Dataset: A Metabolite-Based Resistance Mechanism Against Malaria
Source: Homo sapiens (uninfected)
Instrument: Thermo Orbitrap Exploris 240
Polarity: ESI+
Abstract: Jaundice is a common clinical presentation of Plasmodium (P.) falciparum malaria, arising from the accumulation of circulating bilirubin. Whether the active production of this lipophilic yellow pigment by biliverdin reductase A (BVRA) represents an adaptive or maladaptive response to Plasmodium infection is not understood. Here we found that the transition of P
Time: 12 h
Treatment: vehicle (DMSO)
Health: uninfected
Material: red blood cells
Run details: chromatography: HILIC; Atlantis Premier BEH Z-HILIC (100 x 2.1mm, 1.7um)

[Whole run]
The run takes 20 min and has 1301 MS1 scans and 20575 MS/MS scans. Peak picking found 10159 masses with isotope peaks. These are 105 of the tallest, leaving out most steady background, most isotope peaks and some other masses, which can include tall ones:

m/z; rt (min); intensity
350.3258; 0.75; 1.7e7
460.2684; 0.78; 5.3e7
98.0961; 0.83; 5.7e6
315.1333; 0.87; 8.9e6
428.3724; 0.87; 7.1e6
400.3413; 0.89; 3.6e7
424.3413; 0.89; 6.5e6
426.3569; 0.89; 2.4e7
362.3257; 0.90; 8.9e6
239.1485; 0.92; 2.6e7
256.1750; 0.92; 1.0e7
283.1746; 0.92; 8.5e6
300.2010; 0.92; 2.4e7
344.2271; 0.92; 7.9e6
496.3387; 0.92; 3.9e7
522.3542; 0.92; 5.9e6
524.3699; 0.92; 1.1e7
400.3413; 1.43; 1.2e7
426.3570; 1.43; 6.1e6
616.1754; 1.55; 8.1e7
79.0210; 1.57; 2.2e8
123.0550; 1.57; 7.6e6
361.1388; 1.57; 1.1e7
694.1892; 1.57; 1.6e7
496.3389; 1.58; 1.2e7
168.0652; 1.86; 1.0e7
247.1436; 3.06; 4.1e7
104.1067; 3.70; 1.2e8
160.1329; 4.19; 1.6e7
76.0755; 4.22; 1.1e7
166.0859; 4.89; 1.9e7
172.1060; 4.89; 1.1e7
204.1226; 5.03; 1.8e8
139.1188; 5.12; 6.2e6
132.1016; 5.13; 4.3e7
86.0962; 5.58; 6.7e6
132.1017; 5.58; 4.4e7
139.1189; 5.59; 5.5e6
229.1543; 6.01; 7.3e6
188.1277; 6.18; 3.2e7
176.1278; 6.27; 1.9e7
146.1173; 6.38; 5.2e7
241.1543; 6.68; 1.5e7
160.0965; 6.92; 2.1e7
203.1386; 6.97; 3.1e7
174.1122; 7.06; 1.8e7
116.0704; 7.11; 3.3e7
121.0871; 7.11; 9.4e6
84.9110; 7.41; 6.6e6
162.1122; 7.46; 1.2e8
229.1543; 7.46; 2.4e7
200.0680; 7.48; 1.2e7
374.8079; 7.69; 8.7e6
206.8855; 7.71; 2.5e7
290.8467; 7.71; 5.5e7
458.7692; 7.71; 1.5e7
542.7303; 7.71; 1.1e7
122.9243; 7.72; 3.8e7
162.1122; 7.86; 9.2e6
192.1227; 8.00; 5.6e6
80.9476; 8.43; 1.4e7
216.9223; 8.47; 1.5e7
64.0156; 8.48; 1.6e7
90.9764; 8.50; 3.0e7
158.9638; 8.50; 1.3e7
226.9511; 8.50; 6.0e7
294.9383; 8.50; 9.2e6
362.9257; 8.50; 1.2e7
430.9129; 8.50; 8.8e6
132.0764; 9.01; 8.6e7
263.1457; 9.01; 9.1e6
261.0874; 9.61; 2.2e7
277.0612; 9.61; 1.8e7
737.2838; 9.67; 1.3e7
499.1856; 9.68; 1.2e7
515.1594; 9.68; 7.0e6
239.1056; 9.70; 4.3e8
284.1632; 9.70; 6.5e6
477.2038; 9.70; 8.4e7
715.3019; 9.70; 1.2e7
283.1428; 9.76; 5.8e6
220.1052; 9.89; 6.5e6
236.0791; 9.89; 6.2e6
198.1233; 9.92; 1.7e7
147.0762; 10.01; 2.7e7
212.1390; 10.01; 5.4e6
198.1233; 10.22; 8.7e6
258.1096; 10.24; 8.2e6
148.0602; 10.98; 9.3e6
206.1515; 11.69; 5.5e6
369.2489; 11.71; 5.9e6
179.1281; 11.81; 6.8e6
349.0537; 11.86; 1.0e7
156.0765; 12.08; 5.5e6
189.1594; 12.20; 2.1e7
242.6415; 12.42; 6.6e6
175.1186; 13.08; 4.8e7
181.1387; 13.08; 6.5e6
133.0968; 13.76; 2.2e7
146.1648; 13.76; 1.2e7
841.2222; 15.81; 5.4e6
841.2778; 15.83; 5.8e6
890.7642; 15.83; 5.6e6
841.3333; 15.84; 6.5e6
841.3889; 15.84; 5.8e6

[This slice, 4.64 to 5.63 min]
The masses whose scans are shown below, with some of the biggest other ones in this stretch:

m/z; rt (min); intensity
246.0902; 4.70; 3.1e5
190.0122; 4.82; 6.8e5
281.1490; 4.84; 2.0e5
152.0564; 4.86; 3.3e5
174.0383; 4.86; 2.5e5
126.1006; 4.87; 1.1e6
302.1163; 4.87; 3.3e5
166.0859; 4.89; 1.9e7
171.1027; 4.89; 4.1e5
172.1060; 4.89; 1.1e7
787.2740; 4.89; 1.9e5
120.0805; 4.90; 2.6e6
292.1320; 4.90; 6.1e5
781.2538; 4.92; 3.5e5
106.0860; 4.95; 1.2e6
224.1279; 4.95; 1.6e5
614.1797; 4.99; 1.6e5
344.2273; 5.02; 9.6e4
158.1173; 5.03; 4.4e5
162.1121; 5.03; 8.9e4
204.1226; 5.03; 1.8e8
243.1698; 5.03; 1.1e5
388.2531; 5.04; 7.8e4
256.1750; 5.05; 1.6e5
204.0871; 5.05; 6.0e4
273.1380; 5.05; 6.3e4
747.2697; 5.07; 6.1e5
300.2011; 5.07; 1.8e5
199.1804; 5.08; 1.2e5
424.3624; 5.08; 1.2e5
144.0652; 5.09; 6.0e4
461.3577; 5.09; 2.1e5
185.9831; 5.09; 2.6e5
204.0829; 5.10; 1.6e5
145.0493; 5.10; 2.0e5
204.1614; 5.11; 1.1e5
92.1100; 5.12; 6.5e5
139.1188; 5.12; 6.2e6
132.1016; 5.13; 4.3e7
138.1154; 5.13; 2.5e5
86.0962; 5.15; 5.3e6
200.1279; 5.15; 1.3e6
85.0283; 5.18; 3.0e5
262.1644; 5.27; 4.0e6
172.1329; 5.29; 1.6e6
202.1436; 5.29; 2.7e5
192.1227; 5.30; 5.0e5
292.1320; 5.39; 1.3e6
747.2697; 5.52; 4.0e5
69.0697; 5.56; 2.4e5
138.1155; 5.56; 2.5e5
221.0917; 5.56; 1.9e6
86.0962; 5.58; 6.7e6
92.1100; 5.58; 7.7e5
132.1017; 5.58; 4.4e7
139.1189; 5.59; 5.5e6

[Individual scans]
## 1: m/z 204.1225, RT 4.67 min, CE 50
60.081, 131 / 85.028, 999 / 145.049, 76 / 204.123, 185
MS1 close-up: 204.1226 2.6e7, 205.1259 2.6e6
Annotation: Ion formula C9H18NO4+; adduct and structure open. Estimated probability 1.00. Likely class: Carboxylic acids and derivatives.
Assigned peaks:
  m/z 204.123 precursor
  m/z 145.049 C6H9O4+
  m/z 85.028 C4H5O2+
  m/z 60.081 C3H10N+

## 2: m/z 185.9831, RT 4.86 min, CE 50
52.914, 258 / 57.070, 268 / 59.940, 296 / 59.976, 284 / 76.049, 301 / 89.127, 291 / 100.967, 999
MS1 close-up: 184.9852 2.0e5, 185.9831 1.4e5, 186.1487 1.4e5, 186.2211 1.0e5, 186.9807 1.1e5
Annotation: Reads as inorganic or metal-containing ion. Estimated probability 0.65. The spectrum may be mixed.

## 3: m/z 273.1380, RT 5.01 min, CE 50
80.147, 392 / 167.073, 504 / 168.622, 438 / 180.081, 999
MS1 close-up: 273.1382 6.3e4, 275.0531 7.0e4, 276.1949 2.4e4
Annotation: Likely formula C19H16N2 ([M+H]+, ion C19H17N2+). Estimated probability 0.88.
Assigned peaks:
  m/z 180.081 C13H10N+
  m/z 167.073 C12H9N+•

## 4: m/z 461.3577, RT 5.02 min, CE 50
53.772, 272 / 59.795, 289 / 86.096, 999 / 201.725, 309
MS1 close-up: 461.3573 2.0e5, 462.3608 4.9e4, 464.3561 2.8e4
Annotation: Ion formula C24H49N2O6+; adduct and structure open. A better scan would help confirm this. Estimated probability 0.91.
Assigned peaks:
  m/z 86.096 C5H12N+

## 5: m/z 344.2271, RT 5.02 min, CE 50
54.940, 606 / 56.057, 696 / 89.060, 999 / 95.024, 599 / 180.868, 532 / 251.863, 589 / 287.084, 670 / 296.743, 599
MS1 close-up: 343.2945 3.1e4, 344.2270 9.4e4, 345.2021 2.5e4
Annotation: [M+NH4]+ of C14H30O8; best candidate, uncertain: heptaethylene glycol, OCCOCCOCCOCCOCCOCCOCCO. Some main peaks are unassigned, so the spectrum may be mixed.

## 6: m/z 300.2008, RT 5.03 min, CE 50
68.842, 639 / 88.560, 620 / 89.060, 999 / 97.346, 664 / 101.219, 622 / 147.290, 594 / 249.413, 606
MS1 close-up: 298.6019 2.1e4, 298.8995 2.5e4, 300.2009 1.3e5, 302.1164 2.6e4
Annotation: Best ion formula, uncertain: C12H30NO7+. This ion alone may not settle the call. Some main peaks are unassigned, so the spectrum may be mixed.

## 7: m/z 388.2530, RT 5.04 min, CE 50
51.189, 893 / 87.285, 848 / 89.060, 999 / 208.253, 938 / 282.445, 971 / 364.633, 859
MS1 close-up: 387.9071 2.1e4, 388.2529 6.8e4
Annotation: Best ion formula, uncertain: C16H38NO9+. A better scan would help confirm this. Some main peaks are unassigned, so the spectrum may be mixed.

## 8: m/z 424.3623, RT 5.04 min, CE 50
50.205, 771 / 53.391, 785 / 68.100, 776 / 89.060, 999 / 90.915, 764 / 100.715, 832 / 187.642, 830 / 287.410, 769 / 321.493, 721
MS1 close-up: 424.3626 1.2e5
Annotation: [M+NH4]+ of C22H46O6; a weak lead is Laureth-5, CCCCCCCCCCCCOCCOCCOCCOCCOCCO or something close to it. Some main peaks are unassigned, so the spectrum may be mixed.

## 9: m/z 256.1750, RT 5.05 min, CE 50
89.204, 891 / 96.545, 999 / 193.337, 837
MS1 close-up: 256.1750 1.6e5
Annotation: Ion formula C10H26NO6+; adduct and structure open. This ion alone may not settle the call. Some main peaks are unassigned, so the spectrum may be mixed.

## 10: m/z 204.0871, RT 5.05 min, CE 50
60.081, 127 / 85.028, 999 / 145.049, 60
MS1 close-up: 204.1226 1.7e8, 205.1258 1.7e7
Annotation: Ion formula C8H14NO5+; adduct and structure open. Estimated probability 0.92.
Assigned peaks:
  m/z 145.049 C6H9O4+
  m/z 85.028 C4H5O2+
  m/z 60.081 C3H10N+

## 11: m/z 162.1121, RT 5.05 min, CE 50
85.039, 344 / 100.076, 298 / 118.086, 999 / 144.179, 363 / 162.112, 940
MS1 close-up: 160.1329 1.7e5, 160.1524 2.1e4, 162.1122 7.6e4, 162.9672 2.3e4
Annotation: Ion formula C7H16NO3+; adduct and structure open. Estimated probability 0.99.
Assigned peaks:
  m/z 162.112 precursor
  m/z 118.086 C5H12NO2+
  m/z 100.076 C5H10NO+

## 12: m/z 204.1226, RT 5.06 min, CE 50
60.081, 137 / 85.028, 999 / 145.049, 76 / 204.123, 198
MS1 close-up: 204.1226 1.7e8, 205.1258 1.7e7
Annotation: Ion formula C9H18NO4+; adduct and structure open. Estimated probability 1.00. Likely class: Carboxylic acids and derivatives.
Assigned peaks:
  m/z 204.123 precursor
  m/z 145.049 C6H9O4+
  m/z 85.028 C4H5O2+
  m/z 60.081 C3H10N+

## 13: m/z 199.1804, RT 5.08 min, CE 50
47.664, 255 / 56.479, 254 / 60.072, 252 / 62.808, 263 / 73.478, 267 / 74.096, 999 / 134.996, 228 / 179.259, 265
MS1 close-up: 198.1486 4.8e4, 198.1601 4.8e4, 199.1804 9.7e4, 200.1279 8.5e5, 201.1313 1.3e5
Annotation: Ion formula C11H23N2O+; adduct and structure open. A better scan would help confirm this. Some main peaks are unassigned, so the spectrum may be mixed.

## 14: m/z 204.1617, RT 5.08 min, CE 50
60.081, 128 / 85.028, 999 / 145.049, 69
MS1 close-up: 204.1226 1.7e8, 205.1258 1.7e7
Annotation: No formula scored well. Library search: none. The spectrum may be mixed.

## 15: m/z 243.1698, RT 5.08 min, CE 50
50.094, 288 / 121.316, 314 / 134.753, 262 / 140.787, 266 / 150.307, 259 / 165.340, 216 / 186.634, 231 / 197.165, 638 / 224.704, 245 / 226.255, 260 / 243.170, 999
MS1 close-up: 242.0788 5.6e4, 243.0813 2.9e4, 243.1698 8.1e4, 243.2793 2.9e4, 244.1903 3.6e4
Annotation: Ion formula C12H23N2O3+; adduct and structure open. Some main peaks are unassigned, so the spectrum may be mixed.

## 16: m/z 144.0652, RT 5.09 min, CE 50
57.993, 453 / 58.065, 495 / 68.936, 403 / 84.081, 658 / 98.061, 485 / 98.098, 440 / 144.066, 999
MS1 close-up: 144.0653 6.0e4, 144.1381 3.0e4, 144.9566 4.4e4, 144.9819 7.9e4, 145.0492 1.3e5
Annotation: Ion formula C6H10NO3+; adduct and structure open. Estimated probability 0.98.
Assigned peaks:
  m/z 144.066 precursor
  m/z 98.061 C5H8NO+
  m/z 58.065 C3H8N+
  m/z 57.993 CNO2+

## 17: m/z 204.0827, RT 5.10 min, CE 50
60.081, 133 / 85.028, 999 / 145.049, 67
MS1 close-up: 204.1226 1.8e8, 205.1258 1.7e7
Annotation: By mass alone: 60.081 C3H10N+. Tentative formulas, best first: C9H12F2NO2+ 0.12. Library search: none. The spectrum may be mixed.

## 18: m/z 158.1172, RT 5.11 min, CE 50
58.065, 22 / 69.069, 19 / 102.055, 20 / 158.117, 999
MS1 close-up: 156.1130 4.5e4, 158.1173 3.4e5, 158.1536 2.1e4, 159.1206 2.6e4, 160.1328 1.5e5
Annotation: Likely formula C8H15NO2 ([M+H]+, ion C8H16NO2+). Estimated probability 0.91.
Assigned peaks:
  m/z 158.117 precursor
  m/z 102.055 C4H8NO2+
  m/z 69.069 C5H9+
  m/z 58.065 C3H8N+

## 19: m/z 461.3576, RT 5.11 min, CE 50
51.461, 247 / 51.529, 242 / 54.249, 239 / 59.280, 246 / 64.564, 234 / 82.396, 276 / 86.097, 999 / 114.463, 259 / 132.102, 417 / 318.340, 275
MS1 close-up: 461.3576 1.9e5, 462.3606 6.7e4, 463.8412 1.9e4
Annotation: Best ion formula, uncertain: C24H49N2O6+. Some main peaks are unassigned, so the spectrum may be mixed.

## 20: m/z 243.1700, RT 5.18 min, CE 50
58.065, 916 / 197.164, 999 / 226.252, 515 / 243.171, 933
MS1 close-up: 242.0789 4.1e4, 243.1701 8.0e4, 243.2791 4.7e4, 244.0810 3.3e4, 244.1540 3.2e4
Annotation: Ion formula C12H23N2O3+; adduct and structure open. Estimated probability 0.92.
Assigned peaks:
  m/z 243.171 precursor
  m/z 197.164 C11H21N2O+
  m/z 58.065 C3H8N+

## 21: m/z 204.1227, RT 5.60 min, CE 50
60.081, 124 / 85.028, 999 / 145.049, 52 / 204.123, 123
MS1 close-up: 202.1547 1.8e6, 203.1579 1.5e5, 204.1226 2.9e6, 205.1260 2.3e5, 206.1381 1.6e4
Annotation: Neutral formula C9H17NO4 ([M+H]+); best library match Acetylcarnitine, SMILES CC(=O)OC(CC(=O)[O-])C[N+](C)(C)C. (Fatty Acyls).
Assigned peaks:
  m/z 204.123 precursor
  m/z 145.049 C6H9O4+
  m/z 85.028 C4H5O2+ acylcarnitine marker
  m/z 60.081 C3H10N+ protonated trimethylamine

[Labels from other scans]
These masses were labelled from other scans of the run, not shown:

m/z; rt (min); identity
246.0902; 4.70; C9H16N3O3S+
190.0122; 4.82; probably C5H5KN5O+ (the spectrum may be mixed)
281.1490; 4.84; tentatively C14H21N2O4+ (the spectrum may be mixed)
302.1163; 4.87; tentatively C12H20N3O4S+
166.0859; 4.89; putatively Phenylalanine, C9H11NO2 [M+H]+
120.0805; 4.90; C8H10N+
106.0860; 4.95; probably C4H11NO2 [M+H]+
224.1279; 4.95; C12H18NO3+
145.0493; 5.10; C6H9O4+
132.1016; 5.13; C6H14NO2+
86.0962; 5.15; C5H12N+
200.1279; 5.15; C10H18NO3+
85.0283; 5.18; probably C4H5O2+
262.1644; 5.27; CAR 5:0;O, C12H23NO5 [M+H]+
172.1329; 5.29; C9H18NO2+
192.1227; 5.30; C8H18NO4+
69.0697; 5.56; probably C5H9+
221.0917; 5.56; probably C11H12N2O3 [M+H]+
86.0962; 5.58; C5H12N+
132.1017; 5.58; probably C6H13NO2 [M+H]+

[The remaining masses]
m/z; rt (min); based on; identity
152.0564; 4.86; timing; probably [M+H]+ of the molecule that gives 190.0122 (C5H5N5O)
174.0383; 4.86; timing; probably [M+Na]+ of the molecule that gives 190.0122 (C5H5N5O)
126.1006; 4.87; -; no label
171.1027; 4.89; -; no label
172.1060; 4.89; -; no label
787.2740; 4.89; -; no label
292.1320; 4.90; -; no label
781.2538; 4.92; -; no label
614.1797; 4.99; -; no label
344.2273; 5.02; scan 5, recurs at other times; tentatively heptaethylene glycol, C14H30O8 [M+NH4]+ (the spectrum may be mixed), usually a lab contaminant (perhaps background, or a peak's tail)
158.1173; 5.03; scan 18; probably C8H15NO2 [M+H]+
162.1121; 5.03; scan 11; C7H16NO3+
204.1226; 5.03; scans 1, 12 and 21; putatively Acetylcarnitine, C9H17NO4 [M+H]+
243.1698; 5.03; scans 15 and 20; probably C12H23N2O3+ (the spectrum may be mixed)
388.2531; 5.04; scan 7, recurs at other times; tentatively C16H38NO9+ (the spectrum may be mixed) (perhaps background, or a peak's tail)
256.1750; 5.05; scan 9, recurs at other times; probably C10H26NO6+ (the spectrum may be mixed) (perhaps background, or a peak's tail)
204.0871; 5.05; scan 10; C8H14NO5+
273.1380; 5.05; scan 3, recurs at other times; probably C19H16N2 [M+H]+ (perhaps background, or a peak's tail)
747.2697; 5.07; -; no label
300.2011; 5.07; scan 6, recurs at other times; tentatively C12H30NO7+ (the spectrum may be mixed) (perhaps background, or a peak's tail)
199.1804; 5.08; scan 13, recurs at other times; probably C11H23N2O+ (the spectrum may be mixed) (perhaps background, or a peak's tail)
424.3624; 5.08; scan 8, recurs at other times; tentatively Laureth-5 or an isomer, C22H46O6 [M+NH4]+ (the spectrum may be mixed), usually a lab contaminant (perhaps background, or a peak's tail)
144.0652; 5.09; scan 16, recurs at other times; C6H10NO3+ (perhaps background, or a peak's tail)
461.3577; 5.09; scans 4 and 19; probably C24H49N2O6+
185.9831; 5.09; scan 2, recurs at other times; probably an inorganic or metal-containing ion (perhaps background, or a peak's tail)
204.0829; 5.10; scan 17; no label
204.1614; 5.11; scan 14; no label
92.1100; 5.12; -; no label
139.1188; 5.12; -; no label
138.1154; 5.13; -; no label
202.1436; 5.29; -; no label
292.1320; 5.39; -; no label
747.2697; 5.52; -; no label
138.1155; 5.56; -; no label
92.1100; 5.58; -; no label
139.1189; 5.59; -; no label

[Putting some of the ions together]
- At 4.82 min, 3 masses probably come from one molecule, C5H5N5O: 190.0122 [M+K]+, 152.0564 [M+H]+ and 174.0383 [M+Na]+.